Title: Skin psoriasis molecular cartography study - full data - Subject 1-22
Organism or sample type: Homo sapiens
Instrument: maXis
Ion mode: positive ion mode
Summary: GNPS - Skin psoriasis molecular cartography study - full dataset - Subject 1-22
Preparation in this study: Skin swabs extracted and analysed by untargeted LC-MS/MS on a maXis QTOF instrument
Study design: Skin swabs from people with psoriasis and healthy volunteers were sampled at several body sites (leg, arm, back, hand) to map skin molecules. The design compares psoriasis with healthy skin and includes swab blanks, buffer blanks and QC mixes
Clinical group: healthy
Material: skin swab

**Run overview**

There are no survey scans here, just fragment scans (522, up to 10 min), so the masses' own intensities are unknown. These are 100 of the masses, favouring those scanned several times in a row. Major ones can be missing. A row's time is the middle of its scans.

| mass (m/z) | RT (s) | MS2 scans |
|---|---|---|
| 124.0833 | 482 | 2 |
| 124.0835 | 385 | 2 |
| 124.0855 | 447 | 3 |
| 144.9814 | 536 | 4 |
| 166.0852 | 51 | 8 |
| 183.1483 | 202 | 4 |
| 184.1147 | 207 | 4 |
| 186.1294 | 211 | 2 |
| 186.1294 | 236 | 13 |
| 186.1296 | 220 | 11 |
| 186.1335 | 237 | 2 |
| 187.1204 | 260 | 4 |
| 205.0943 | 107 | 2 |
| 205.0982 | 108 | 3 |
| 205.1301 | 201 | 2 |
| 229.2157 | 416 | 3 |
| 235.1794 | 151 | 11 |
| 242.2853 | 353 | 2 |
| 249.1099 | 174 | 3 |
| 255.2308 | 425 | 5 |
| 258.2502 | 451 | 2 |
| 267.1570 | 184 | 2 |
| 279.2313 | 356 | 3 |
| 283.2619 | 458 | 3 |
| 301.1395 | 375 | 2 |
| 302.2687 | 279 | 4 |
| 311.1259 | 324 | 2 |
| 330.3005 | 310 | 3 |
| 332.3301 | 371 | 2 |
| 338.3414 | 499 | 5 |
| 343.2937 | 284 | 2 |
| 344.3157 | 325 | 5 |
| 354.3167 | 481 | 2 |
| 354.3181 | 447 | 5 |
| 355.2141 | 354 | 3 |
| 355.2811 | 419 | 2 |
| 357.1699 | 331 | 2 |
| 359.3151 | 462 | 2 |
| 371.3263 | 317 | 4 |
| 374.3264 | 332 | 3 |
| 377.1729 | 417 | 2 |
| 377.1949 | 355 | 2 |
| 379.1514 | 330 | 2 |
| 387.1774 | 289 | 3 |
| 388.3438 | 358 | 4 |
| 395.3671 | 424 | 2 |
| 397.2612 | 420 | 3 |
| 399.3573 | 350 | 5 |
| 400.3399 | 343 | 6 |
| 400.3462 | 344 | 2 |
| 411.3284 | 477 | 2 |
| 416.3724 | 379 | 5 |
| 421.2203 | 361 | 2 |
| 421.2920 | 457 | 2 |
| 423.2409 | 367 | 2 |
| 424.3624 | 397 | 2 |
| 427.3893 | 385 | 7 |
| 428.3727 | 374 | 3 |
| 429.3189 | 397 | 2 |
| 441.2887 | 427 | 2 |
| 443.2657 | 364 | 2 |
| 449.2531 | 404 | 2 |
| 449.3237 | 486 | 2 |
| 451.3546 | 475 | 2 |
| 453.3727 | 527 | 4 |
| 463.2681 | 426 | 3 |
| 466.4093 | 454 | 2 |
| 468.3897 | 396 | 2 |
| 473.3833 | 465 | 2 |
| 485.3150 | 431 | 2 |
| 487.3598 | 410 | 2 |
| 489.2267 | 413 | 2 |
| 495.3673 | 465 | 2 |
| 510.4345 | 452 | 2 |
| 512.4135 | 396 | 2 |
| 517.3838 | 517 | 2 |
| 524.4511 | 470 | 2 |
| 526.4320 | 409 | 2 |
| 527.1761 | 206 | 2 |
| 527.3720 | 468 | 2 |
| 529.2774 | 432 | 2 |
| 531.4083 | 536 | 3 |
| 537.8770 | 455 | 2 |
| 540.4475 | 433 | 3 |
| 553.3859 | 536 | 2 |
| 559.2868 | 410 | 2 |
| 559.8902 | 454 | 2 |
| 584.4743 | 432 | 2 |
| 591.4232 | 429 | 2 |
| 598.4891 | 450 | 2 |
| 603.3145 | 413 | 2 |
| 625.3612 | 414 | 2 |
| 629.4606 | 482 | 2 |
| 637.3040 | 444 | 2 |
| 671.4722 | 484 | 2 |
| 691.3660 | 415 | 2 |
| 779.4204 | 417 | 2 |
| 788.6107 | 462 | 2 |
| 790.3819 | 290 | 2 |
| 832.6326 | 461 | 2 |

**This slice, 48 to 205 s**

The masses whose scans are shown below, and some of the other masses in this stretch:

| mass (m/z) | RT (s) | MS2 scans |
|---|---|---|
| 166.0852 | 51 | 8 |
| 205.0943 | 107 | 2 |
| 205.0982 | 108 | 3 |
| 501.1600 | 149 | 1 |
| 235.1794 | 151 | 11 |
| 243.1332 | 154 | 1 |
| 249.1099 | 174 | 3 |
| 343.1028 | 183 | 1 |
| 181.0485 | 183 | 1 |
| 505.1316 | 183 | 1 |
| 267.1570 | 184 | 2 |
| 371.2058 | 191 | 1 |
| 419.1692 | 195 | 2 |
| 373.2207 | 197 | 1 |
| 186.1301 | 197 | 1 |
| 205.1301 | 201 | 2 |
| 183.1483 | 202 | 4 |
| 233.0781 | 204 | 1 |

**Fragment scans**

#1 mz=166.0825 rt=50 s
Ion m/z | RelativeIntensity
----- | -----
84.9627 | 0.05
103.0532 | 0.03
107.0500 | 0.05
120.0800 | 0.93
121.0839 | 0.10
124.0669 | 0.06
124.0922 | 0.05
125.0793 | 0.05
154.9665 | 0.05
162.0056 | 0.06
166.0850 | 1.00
Ion formula probably C7H13NNaO2+. This scan alone may not settle the call.

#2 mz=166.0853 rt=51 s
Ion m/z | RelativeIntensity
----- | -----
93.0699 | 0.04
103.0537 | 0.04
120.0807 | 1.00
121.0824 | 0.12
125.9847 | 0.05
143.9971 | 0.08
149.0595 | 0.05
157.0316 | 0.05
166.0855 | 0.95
[M+H]+ of C9H11NO2: Phenylalanine, NC(Cc1ccccc1)C(=O)O. (p = 0.91). Likely class: Carboxylic acids and derivatives.
Possible structures for C9H11NO2 [M+H]+ (probability):
- Phenylalanine, NC(Cc1ccccc1)C(=O)O: 0.91
- something else: 0.09
Fragment ions:
- 93.0699 C7H9+
- 120.0807 C8H10N+ phenylalanine immonium
- 149.0595 C9H9O2+
- 166.0855 C9H12NO2+ precursor

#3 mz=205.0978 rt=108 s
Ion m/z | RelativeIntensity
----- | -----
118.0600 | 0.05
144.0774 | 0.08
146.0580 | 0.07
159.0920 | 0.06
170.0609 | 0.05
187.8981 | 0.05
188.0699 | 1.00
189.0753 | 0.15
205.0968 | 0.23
Tentatively Tryptophan, NC(Cc1c[nH]c2ccccc12)C(=O)O (C11H12N2O2, [M+H]+). This scan alone may not settle the call. (p = 0.68).
Possible structures for C11H12N2O2 [M+H]+ (probability):
- Tryptophan, NC(Cc1c[nH]c2ccccc12)C(=O)O: 0.68
- something else: 0.32
Fragment ions:
- 159.0920 C10H11N2+
- 170.0609 C11H8NO+
- 188.0699 C11H10NO2+
- 205.0968 C11H13N2O2+ precursor

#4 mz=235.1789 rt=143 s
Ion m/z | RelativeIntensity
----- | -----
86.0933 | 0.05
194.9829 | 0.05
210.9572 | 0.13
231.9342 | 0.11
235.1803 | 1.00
Ion formula probably C14H23N2O+. This scan alone may not settle the call.

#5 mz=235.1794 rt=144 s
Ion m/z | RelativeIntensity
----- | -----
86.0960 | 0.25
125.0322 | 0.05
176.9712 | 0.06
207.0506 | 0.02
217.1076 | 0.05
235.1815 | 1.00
C14H23N2O+; most likely C14H22N2O as [M+H]+. No structure assigned. (p = 0.83).
Fragment ions:
- 86.0960 C5H12N+
- 235.1815 C14H23N2O+ precursor

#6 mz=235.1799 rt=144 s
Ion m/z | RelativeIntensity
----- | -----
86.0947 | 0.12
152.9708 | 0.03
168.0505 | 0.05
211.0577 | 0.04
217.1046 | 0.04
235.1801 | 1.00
Ion formula probably C14H23N2O+. This scan alone may not settle the call.

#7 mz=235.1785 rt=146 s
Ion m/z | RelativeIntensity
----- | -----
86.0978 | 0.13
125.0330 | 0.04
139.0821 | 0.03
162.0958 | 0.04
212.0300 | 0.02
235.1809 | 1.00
Ion formula probably C14H23N2O+. This scan alone may not settle the call.

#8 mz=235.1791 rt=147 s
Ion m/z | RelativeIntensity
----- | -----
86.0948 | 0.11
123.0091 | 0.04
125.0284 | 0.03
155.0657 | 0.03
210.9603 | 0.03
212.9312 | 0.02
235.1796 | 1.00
Ion formula probably C14H23N2O+. This scan alone may not settle the call.

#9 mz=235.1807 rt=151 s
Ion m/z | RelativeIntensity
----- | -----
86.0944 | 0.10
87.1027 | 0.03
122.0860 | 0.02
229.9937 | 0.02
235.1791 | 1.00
C14H23N2O+; most likely C14H22N2O as [M+H]+. No structure assigned.

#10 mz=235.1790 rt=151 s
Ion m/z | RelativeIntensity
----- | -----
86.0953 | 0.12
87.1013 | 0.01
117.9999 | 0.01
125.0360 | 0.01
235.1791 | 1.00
C14H23N2O+; most likely C14H22N2O as [M+H]+. No structure assigned. (p = 0.81).
Fragment ions:
- 86.0953 C5H12N+
- 235.1791 C14H23N2O+ precursor

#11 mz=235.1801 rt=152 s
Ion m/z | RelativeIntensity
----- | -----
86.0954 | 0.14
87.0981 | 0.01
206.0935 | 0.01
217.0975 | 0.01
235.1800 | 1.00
C14H23N2O+; most likely C14H22N2O as [M+H]+. No structure assigned. (p = 0.95).
Fragment ions:
- 86.0954 C5H12N+
- 235.1800 C14H23N2O+ precursor

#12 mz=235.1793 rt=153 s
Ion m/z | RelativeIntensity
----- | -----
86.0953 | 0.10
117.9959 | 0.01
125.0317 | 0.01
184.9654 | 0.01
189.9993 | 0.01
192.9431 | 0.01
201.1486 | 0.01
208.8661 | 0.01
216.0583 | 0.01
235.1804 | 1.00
C14H23N2O+; most likely C14H22N2O as [M+H]+. No structure assigned. This scan alone may not settle the call. (p = 0.92).
Fragment ions:
- 86.0953 C5H12N+
- 235.1804 C14H23N2O+ precursor

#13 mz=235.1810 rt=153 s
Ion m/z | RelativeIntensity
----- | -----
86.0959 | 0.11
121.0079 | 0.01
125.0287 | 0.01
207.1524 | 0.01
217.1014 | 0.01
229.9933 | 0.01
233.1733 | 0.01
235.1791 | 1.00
Ion formula probably C14H23N2O+. (p = 0.69). Likely class: Benzene and substituted derivatives.
Fragment ions:
- 86.0959 C5H12N+

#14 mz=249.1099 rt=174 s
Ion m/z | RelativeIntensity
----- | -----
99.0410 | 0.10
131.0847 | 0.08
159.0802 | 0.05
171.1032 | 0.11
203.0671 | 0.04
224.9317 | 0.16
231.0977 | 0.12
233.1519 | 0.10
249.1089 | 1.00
Ion formula probably C12H18NaO4+. (p = 0.79).
Fragment ions:
- 99.0410 C3H8NaO2+
- 131.0847 C10H11+
- 159.0802 C11H11O+
- 203.0671 C10H12NaO3+
- 231.0977 C12H16NaO3+
- 249.1089 C12H18NaO4+ precursor

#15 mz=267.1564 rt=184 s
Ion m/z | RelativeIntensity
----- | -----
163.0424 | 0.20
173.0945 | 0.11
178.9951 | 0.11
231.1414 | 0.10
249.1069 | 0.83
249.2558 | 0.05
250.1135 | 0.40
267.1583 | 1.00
Composition C13H24NaO4+; not identified further. This scan alone may not settle the call. Much of the strong signal is not assigned to this ion.

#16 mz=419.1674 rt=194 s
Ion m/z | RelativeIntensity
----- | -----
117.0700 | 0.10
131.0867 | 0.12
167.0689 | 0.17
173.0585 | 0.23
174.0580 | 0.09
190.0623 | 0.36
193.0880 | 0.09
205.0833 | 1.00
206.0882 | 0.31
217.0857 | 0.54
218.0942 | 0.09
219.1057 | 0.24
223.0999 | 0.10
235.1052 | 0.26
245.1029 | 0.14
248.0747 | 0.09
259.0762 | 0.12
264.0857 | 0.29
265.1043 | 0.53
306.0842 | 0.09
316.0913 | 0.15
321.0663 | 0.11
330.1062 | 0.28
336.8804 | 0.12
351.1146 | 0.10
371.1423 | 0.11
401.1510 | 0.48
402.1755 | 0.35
Composition C22H27O8+; not identified further. This scan alone may not settle the call. Much of the strong signal is not assigned to this ion.

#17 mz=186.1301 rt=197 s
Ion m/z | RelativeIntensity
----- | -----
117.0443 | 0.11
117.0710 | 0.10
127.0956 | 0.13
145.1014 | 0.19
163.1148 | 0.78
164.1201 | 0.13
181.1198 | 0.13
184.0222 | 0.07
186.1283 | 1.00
Unassigned.

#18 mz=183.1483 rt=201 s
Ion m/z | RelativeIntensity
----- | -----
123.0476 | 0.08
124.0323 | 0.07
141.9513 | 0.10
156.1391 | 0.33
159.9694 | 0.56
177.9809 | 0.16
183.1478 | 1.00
Ion formula probably C10H19N2O+.

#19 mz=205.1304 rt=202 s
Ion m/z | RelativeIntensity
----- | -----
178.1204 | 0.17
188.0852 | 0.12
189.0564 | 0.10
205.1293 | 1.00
Composition C10H18N2NaO+; not identified further. This scan alone may not settle the call.

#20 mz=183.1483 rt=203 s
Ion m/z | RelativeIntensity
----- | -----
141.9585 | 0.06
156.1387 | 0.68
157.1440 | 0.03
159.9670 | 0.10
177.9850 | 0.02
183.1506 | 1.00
C10H19N2O+; most likely C10H18N2O as [M+H]+. No structure assigned. (p = 0.98).
Fragment ions:
- 156.1387 C9H18NO+
- 183.1506 C10H19N2O+ precursor

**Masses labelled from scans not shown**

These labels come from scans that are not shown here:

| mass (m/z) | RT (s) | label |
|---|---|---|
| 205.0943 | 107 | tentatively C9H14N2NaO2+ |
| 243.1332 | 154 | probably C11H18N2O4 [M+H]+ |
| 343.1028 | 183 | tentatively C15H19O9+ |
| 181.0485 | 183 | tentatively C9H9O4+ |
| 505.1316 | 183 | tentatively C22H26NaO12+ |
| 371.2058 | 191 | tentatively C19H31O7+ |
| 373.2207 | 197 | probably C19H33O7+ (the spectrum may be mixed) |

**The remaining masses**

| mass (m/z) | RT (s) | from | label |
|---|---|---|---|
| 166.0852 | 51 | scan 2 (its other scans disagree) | Phenylalanine, C9H11NO2 [M+H]+ |
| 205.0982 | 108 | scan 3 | tentatively Tryptophan, C11H12N2O2 [M+H]+ |
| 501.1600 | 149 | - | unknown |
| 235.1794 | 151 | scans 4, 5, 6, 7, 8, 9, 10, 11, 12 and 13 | probably C14H22N2O [M+H]+ |
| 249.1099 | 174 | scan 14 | tentatively C12H18NaO4+ |
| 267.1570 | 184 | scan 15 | probably C13H24NaO4+ (the spectrum may be mixed) |
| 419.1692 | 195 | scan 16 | probably C22H27O8+ (the spectrum may be mixed) |
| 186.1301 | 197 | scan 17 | unknown |
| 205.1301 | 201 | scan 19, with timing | probably [M+Na]+ of the molecule that gives 183.1483 (C10H18N2O) |
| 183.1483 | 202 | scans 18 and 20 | probably C10H18N2O [M+H]+ |
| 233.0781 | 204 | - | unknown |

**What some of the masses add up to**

- At 202 s, 2 masses probably come from one molecule, C10H18N2O: 183.1483 [M+H]+ and 205.1301 [M+Na]+.